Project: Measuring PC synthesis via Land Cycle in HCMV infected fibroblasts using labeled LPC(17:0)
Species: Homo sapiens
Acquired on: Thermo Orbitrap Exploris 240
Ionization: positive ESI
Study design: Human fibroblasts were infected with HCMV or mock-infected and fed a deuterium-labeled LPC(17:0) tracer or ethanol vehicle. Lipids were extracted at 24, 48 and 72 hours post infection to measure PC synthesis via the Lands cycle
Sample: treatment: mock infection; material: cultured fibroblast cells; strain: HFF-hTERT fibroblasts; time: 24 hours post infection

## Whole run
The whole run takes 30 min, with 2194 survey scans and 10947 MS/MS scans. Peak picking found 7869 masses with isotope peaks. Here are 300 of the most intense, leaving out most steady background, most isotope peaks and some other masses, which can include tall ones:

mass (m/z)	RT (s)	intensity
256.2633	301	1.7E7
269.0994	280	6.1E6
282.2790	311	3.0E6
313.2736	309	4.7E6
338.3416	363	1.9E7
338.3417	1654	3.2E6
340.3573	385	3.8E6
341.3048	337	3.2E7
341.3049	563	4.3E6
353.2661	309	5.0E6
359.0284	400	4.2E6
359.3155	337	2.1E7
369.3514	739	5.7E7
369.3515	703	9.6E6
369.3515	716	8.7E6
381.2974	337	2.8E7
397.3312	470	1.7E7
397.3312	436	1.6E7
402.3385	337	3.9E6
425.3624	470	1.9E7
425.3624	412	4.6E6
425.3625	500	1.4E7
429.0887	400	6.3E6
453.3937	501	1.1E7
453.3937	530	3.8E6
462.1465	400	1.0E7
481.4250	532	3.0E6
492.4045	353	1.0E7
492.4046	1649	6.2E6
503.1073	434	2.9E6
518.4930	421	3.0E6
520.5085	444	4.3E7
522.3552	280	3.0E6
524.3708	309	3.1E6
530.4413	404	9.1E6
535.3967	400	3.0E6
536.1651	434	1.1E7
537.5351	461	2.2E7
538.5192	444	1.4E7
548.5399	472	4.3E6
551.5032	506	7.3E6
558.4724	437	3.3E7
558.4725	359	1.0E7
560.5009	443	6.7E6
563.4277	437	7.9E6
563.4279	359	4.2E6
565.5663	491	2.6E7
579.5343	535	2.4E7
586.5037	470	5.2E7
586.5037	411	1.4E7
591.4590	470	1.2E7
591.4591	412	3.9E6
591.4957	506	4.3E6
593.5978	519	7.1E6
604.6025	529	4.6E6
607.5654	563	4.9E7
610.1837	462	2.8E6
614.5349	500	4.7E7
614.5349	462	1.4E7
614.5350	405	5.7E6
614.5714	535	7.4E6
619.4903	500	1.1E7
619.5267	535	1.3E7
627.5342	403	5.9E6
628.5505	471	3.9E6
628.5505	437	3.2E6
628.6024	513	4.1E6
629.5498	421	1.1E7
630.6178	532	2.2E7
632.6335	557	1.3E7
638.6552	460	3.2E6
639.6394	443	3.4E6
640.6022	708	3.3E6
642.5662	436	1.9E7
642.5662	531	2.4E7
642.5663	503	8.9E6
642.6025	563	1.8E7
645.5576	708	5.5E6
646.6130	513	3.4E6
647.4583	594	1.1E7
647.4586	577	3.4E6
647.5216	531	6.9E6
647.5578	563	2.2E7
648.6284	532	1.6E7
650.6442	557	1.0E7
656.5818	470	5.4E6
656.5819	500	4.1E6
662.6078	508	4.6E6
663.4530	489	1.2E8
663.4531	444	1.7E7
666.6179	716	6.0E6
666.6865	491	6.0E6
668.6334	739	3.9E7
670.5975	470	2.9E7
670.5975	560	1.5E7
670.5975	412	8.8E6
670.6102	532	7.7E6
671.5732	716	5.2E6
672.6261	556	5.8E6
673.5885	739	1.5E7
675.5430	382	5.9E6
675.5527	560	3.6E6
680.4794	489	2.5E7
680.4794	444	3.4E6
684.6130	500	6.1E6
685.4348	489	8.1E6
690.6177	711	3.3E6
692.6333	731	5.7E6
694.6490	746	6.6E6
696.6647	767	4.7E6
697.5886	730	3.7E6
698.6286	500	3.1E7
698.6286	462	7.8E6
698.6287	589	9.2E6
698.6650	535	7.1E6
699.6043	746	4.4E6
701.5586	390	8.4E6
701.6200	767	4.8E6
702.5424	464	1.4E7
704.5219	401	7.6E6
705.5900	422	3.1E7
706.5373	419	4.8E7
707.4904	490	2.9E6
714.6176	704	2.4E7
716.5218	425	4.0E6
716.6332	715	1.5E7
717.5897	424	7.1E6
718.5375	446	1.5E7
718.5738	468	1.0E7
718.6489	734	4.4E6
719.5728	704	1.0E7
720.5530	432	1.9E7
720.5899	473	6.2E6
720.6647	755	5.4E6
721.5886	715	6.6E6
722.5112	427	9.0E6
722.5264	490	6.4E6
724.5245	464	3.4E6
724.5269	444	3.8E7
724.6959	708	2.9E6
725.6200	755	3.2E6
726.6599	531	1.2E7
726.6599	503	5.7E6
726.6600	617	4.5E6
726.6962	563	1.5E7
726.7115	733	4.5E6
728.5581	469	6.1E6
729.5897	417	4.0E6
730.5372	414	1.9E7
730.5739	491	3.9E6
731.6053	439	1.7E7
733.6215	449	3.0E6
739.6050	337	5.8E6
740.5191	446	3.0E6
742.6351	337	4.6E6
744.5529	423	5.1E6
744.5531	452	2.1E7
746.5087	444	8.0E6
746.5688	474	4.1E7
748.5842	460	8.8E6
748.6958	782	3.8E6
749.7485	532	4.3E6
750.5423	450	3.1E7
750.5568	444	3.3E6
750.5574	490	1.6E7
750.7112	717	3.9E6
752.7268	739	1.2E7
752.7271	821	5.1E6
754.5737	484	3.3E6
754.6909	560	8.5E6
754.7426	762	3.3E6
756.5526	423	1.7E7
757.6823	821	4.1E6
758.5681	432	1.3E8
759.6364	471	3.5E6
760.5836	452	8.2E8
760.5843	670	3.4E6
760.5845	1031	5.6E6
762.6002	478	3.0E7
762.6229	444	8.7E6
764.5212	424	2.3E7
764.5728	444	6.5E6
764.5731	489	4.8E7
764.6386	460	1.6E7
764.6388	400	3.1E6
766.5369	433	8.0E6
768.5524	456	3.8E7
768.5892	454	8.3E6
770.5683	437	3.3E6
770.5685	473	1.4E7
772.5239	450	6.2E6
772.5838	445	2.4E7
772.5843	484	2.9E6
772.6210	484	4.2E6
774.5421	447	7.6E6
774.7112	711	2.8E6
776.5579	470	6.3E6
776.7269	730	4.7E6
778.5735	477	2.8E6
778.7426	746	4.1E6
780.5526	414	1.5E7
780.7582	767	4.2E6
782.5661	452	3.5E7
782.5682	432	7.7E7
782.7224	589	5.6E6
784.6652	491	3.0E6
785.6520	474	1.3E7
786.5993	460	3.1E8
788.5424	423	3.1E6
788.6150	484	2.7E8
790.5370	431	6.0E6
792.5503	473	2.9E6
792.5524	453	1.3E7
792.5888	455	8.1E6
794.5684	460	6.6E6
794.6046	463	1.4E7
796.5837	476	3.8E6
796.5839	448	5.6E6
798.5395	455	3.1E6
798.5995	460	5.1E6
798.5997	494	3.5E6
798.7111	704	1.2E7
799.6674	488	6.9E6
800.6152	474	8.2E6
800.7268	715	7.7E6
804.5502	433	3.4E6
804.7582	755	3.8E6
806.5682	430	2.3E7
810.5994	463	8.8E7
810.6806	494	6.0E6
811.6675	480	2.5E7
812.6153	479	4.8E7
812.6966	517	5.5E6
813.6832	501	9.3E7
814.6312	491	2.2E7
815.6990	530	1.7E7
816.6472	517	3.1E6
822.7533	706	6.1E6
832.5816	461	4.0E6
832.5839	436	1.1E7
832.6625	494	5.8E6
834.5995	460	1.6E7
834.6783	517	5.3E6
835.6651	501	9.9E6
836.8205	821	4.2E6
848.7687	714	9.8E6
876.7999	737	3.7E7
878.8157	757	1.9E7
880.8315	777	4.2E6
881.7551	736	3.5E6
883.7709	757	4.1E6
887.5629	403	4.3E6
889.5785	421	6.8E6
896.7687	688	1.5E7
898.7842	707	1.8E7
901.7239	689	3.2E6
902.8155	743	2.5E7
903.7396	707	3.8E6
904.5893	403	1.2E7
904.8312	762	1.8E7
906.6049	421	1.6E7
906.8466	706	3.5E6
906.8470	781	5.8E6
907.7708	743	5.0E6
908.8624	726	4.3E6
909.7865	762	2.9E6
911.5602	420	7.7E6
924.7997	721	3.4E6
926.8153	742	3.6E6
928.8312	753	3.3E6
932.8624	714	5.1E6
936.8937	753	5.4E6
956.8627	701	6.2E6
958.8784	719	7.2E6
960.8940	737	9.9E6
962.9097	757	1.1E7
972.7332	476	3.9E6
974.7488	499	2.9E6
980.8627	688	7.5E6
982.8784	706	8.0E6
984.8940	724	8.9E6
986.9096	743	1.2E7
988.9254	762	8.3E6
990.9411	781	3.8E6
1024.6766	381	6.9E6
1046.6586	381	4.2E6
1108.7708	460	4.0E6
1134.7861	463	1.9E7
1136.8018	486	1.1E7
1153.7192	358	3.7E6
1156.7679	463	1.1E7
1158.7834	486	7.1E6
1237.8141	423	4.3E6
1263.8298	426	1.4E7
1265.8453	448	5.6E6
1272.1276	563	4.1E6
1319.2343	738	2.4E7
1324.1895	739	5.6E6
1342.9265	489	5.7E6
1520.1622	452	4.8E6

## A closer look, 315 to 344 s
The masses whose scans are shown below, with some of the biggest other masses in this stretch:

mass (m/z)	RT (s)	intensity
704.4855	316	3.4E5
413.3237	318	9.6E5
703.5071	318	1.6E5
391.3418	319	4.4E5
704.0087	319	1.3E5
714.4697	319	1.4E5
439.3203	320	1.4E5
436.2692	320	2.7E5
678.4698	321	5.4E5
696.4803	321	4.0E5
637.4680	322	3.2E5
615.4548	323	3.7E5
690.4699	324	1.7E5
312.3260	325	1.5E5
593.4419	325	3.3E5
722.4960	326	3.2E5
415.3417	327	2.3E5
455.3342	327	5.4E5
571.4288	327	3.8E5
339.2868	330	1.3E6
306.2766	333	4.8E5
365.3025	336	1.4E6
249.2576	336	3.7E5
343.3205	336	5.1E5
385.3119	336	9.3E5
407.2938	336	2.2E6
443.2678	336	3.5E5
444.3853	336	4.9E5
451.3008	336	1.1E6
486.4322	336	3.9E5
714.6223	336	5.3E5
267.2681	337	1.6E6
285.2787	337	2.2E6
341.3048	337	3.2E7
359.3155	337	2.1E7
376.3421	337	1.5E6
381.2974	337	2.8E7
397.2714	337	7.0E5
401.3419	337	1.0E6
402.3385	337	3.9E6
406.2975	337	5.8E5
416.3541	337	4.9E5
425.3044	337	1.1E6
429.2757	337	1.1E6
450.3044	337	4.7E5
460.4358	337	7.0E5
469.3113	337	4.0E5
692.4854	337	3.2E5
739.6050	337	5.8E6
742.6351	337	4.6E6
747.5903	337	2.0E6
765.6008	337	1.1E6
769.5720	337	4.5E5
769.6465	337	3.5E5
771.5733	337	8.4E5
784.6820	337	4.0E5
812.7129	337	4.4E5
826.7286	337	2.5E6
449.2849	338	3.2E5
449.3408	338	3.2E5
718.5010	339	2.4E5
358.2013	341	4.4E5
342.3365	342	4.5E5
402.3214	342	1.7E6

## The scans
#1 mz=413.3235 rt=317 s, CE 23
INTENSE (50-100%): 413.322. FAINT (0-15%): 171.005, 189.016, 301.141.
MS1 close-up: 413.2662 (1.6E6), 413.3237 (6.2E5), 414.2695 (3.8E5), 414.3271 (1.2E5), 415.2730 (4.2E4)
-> The ion is C22H46NaO5+. Another ion of the same compound would help confirm this. The spectrum may be mixed.

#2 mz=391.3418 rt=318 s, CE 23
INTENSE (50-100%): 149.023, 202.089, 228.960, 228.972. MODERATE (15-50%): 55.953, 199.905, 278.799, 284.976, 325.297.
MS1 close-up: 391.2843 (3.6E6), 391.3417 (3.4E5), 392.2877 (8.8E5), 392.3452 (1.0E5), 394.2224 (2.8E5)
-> The ion is C22H47O5+. A better scan would help confirm this. Some main peaks are unassigned, so the spectrum may be mixed. The spectrum may be mixed.

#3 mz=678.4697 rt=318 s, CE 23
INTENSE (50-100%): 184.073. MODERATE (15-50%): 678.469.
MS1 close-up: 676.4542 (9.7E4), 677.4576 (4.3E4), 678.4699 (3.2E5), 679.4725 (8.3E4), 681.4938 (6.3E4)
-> Best ion formula, uncertain: C35H69NO9P+. Likely class: Glycerophospholipids.
Peak formulas, by exact mass: 678.469: C35H69NO9P+ precursor; 184.073: C5H15NO4P+

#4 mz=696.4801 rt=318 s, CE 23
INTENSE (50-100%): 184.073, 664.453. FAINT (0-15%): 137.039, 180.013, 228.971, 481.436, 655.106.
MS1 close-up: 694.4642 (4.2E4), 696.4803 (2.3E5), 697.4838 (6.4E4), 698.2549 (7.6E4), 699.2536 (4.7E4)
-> Best ion formula, uncertain: C35H71NO10P+. Another ion of the same compound would help confirm this.
Peak formulas, by exact mass: 664.453: C34H67NO9P+; 184.073: C5H15NO4P+; 180.013: C4H6NO7+

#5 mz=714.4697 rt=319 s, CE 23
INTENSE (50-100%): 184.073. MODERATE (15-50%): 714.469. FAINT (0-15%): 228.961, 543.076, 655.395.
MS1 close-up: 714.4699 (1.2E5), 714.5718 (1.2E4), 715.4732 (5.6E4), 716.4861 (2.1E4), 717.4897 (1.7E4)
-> Best ion formula, uncertain: C38H69NO9P+. Likely class: Glycerophospholipids.
Peak formulas, by exact mass: 714.469: C38H69NO9P+ precursor; 184.073: C5H15NO4P+

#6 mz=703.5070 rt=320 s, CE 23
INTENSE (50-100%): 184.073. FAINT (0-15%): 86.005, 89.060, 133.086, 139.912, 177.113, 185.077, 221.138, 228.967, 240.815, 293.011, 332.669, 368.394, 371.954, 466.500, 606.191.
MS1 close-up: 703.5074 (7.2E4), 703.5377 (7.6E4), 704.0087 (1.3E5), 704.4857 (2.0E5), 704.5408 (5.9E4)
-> No formula scored well. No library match. The spectrum may be mixed.

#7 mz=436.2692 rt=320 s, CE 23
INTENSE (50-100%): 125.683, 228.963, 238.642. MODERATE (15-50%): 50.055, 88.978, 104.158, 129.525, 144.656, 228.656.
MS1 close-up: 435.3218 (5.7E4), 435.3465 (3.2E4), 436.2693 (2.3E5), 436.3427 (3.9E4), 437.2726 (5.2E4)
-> Best ion formula, uncertain: C24H38NO6+. A better scan would help confirm this. Some main peaks are unassigned, so the spectrum may be mixed.

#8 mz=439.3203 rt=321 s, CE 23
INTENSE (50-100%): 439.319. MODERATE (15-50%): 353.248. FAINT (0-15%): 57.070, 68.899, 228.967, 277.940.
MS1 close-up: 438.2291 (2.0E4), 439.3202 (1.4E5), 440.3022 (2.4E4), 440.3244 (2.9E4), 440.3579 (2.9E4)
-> Best ion formula, uncertain: C29H43O3+. A better scan would help confirm this.
Peak formulas, by exact mass: 439.319: C29H43O3+ precursor; 353.248: C24H33O2+; 57.070: C4H9+

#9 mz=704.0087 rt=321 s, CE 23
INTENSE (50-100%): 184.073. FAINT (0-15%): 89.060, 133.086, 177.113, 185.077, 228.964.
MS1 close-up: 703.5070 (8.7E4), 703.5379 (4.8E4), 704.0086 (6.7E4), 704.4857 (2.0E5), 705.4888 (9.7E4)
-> No formula scored well. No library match. The spectrum may be mixed.

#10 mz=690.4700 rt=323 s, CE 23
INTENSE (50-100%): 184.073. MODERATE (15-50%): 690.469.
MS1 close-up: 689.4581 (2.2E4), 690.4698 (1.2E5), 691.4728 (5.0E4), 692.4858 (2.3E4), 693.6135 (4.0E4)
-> A weak lead: PS O-30:2, C36H68NO9P, [M+H]+.
Peak formulas, by exact mass: 690.469: C36H69NO9P+ precursor; 184.073: C5H15NO4P+

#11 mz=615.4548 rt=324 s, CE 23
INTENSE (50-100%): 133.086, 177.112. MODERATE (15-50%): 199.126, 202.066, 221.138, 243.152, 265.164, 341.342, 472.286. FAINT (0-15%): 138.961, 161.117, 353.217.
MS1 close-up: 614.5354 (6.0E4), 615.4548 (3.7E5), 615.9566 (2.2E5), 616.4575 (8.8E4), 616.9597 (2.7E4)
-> No formula scored well. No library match.

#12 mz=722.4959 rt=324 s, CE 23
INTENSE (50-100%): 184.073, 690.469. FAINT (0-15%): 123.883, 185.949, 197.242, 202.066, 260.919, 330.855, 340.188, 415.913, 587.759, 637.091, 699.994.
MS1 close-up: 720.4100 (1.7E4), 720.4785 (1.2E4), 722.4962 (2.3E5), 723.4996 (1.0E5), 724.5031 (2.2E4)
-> Best ion formula, uncertain: C37H73NO10P+. A better scan would help confirm this.
Peak formulas, by exact mass: 690.469: C36H69NO9P+; 340.188: C14H31NO6P+; 202.066: C15H8N+; 184.073: C5H15NO4P+

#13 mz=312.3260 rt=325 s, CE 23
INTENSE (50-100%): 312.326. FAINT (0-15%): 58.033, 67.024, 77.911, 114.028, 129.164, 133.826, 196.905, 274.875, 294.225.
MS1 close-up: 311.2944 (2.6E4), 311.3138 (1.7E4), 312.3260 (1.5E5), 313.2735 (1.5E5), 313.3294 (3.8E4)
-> Best ion formula, uncertain: C20H42NO+. May be an in-source fragment.

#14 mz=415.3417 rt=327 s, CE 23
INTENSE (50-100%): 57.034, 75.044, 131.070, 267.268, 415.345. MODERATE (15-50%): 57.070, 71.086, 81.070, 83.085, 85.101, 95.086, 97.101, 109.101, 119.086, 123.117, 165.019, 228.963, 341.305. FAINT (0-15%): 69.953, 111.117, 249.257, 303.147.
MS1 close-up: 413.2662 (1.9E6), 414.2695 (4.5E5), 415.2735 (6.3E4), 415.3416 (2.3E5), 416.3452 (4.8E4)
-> Ion C24H47O5+, likely [M+H]+ of C24H46O5; structure open.
Peak formulas, by exact mass: 415.345: C24H47O5+ precursor; 341.305: C21H41O3+; 267.268: C18H35O+; 131.070: C6H11O3+; 123.117: C9H15+; 119.086: C9H11+; 111.117: C8H15+; 109.101: C8H13+; 97.101: C7H13+; 95.086: C7H11+; 85.101: C6H13+; 83.085: C6H11+; 81.070: C6H9+; 75.044: C3H7O2+; 71.086: C5H11+; 57.070: C4H9+; 57.034: C3H5O+
Ranked candidates for C24H48O6 [M+H-H2O]+: 3-(2,3-Dihydroxypropoxy)-2-hydroxypropyl stearate, CCCCCCCCCCCCCCCCCC(=O)OCC(O)COCC(O)CO, p=11%; [2-(2,3-dihydroxypropoxy)-3-hydroxypropyl] octadecanoate, CCCCCCCCCCCCCCCCCC(=O)OCC(CO)OCC(O)CO, p=3%; not listed, p=86%

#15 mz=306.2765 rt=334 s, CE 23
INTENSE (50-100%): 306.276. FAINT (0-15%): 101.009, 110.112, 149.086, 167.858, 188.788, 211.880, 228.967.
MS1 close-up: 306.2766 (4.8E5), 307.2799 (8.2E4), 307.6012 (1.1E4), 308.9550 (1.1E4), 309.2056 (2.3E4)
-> The ion is C18H37NNaO+. Another ion of the same compound would help confirm this.

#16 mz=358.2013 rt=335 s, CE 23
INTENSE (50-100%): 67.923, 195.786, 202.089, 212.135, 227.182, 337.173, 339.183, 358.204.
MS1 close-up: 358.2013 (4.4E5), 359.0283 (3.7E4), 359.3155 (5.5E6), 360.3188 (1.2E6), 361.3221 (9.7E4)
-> The ion is C21H28NO4+. A better scan would help confirm this.

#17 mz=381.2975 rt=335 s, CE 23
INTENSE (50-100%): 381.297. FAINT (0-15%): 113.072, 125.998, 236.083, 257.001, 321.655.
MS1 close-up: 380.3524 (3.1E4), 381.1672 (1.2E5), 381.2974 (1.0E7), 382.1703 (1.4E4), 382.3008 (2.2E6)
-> Best ion formula, uncertain: C21H42NaO4+. Another ion of the same compound would help confirm this.

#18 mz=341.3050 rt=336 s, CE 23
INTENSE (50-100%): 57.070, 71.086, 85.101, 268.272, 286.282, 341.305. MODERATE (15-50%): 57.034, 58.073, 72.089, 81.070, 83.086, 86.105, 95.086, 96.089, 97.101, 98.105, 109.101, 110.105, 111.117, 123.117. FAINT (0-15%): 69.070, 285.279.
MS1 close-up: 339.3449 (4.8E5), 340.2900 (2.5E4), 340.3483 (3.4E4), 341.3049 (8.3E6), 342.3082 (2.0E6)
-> Likely the lipid MG 18:0 (C21H42O4, [M+H-H2O]+).
Peak formulas, by exact mass: 341.305: C21H41O3+ precursor; 285.279: C18H37O2+; 123.117: C9H15+; 111.117: C8H15+; 109.101: C8H13+; 97.101: C7H13+; 95.086: C7H11+; 85.101: C6H13+; 83.086: C6H11+; 81.070: C6H9+; 71.086: C5H11+; 69.070: C5H9+; 57.070: C4H9+; 57.034: C3H5O+

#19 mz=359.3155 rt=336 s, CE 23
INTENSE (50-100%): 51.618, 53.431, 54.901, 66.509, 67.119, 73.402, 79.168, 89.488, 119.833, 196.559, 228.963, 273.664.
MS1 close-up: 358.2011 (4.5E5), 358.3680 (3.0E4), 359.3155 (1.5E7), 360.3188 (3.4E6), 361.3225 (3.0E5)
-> Appears at about the same time as scan 17, and the two masses fit one molecule, C21H42O4, as [M+Na]+ there and [M+H]+ here. That would make the ion C21H43O4+.

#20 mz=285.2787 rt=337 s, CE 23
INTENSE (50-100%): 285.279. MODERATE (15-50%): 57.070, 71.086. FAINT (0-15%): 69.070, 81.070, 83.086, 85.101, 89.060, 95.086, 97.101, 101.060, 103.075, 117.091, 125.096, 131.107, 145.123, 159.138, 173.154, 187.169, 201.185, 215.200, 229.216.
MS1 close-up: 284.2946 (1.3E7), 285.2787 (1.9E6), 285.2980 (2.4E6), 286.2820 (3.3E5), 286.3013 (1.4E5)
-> Comes out with scan 18, which has this ion among its fragments, so it may be a piece broken off in the ion source. From this scan alone: Tentatively stearic acid, CCCCCCCCCCCCCCCCCC(=O)O or a related isomer (C18H36O2, [M+H]+). The spectrum may be mixed.
Peak formulas, by exact mass: 285.279: C18H37O2+ precursor; 229.216: C14H29O2+; 215.200: C13H27O2+; 201.185: C12H25O2+; 187.169: C11H23O2+; 173.154: C10H21O2+; 159.138: C9H19O2+; 145.123: C8H17O2+; 131.107: C7H15O2+; 125.096: C8H13O+; 117.091: C6H13O2+; 103.075: C5H11O2+; 101.060: C5H9O2+; 97.101: C7H13+; 95.086: C7H11+; 85.101: C6H13+; 83.086: C6H11+; 81.070: C6H9+; 71.086: C5H11+; 69.070: C5H9+; 57.070: C4H9+

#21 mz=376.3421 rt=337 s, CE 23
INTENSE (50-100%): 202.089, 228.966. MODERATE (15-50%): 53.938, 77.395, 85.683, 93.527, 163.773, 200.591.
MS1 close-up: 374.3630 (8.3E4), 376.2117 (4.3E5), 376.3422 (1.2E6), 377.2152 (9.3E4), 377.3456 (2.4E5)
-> Elutes with scan 17, and together they fit one molecule, C21H42O4, as [M+Na]+ there and [M+NH4]+ here. That would make the ion C21H46NO4+.

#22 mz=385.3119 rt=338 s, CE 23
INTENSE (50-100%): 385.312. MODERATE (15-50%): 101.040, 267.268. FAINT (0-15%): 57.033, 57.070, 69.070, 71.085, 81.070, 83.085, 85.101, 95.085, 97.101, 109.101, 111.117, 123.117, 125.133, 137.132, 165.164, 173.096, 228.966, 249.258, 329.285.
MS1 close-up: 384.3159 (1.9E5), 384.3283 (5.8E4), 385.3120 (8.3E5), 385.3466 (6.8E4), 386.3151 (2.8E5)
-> No formula scored well. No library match.

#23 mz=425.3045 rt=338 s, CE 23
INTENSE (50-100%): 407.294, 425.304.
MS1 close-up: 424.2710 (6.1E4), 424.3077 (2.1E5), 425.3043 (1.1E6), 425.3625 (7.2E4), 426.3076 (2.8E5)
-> Best ion formula, uncertain: C28H41O3+.
Peak formulas, by exact mass: 425.304: C28H41O3+ precursor; 407.294: C28H39O2+
Ranked candidates for C28H40O3 [M+H]+: 9alpha,11alpha-dihydroxyergosta-4,6,8(14),22-tetraen-3-one, CC(C)C(C)C=CC(C)C1CCC2=C3C=CC4=CC(=O)CCC4(C)C3(O)C(O)CC21C, p=14%; 9alpha,15alpha-dihydroxyergosta-4,6,8(14),22-tetraene-3-one, CC(C)C(C)C=CC(C)C1CC(O)C2=C3C=CC4=CC(=O)CCC4(C)C3(O)CCC21C, p=4%; not listed, p=82%

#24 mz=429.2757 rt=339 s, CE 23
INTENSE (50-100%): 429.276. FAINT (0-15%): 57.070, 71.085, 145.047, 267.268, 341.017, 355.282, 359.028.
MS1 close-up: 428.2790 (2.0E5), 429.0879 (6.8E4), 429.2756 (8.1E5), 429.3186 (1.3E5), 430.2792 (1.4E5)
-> Reads as siloxane background ion.

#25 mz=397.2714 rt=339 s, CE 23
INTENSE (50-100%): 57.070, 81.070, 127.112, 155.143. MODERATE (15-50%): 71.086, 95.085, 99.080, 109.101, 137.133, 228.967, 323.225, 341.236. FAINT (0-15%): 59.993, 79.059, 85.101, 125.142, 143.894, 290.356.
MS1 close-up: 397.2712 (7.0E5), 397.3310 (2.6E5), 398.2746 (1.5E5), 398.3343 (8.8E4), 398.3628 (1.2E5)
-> Appears at about the same time as scan 17, and the two masses fit one molecule, C21H42O4, as [M+Na]+ there and [M+K]+ here. That would make the ion C21H42KO4+.
Peak formulas, by exact mass: 155.143: C10H19O+; 137.133: C10H17+; 127.112: C8H15O+; 109.101: C8H13+; 99.080: C6H11O+; 95.085: C7H11+; 85.101: C6H13+; 81.070: C6H9+; 71.086: C5H11+; 57.070: C4H9+

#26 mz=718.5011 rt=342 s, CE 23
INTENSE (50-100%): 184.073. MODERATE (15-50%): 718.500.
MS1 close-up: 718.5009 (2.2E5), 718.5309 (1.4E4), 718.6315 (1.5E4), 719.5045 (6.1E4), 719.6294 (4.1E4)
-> Ion C38H73NO9P+, likely [M+H-H2O]+ of C38H74NO10P; structure open. A better scan would help confirm this.
Peak formulas, by exact mass: 718.500: C38H73NO9P+ precursor; 184.073: C5H15NO4P+

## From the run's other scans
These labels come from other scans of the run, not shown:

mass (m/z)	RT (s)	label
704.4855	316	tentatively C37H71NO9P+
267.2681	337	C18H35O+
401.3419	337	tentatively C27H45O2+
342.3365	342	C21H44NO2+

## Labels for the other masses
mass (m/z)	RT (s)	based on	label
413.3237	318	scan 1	probably C22H46NaO5+ (the spectrum may be mixed)
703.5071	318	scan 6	unlabelled
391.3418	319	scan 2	probably C22H47O5+ (the spectrum may be mixed)
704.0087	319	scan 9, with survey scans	probably an isotope peak of 703.5071
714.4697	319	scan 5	tentatively C38H69NO9P+
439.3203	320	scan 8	tentatively C29H43O3+
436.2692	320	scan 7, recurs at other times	tentatively C24H38NO6+ (the spectrum may be mixed) (perhaps background, or a peak's tail)
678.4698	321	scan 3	tentatively C35H69NO9P+
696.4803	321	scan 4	tentatively C35H71NO10P+
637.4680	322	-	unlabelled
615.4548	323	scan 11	unlabelled
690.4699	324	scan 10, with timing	tentatively PS O-30:2, C36H68NO9P [M+H]+, though it may just be an in-source fragment of the molecule that gives 722.4960 (tentatively C37H73NO10P+)
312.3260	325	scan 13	tentatively C20H42NO+
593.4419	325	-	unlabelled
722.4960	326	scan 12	tentatively C37H73NO10P+
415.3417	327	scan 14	probably C24H46O5 [M+H]+
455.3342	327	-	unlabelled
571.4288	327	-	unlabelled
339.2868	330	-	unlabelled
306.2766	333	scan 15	probably C18H37NNaO+
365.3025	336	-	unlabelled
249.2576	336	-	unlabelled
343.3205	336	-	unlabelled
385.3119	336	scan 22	unlabelled
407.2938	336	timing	probably an in-source fragment of the molecule that gives 425.3044 (tentatively C28H41O3+)
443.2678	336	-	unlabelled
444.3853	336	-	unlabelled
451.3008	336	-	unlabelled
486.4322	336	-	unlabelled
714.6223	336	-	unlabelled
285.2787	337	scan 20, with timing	tentatively stearic acid or an isomer, C18H36O2 [M+H]+ (the spectrum may be mixed), though it may just be an in-source fragment of the molecule that gives 341.3048 (likely MG 18:0)
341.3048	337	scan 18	likely MG 18:0, C21H42O4 [M+H-H2O]+
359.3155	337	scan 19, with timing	probably [M+H]+ of the molecule that gives 381.2974 (tentatively C21H42O4)
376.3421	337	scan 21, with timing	probably [M+NH4]+ of the molecule that gives 381.2974 (tentatively C21H42O4)
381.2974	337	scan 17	tentatively C21H42NaO4+, which with 359.3155, 376.3421 and 397.2714 fits [M+Na]+ of C21H42O4
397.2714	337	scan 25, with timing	probably [M+K]+ of the molecule that gives 381.2974 (tentatively C21H42O4)
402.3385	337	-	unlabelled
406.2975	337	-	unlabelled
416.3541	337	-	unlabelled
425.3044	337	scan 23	tentatively C28H41O3+
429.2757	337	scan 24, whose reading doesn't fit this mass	unlabelled
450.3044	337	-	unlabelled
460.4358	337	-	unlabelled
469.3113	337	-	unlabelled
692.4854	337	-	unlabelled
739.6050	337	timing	probably [2M+Na]+ of the molecule that gives 341.3048 (likely MG 18:0)
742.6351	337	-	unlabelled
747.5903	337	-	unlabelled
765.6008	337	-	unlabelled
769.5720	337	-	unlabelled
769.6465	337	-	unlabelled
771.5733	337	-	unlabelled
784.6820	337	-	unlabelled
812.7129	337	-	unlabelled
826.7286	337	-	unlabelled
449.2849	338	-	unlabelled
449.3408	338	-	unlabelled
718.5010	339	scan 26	probably C38H74NO10P [M+H-H2O]+
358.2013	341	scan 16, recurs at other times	probably C21H28NO4+ (perhaps background, or a peak's tail)
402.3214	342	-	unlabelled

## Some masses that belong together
- At 337 s, 2 masses probably come from one molecule, likely MG 18:0 (C21H42O4): 341.3048 [M+H-H2O]+ and 739.6050 [2M+Na]+.
- At 337 s, 4 masses probably come from one molecule, C21H42O4: 381.2974 [M+Na]+, 359.3155 [M+H]+, 376.3421 [M+NH4]+ and 397.2714 [M+K]+.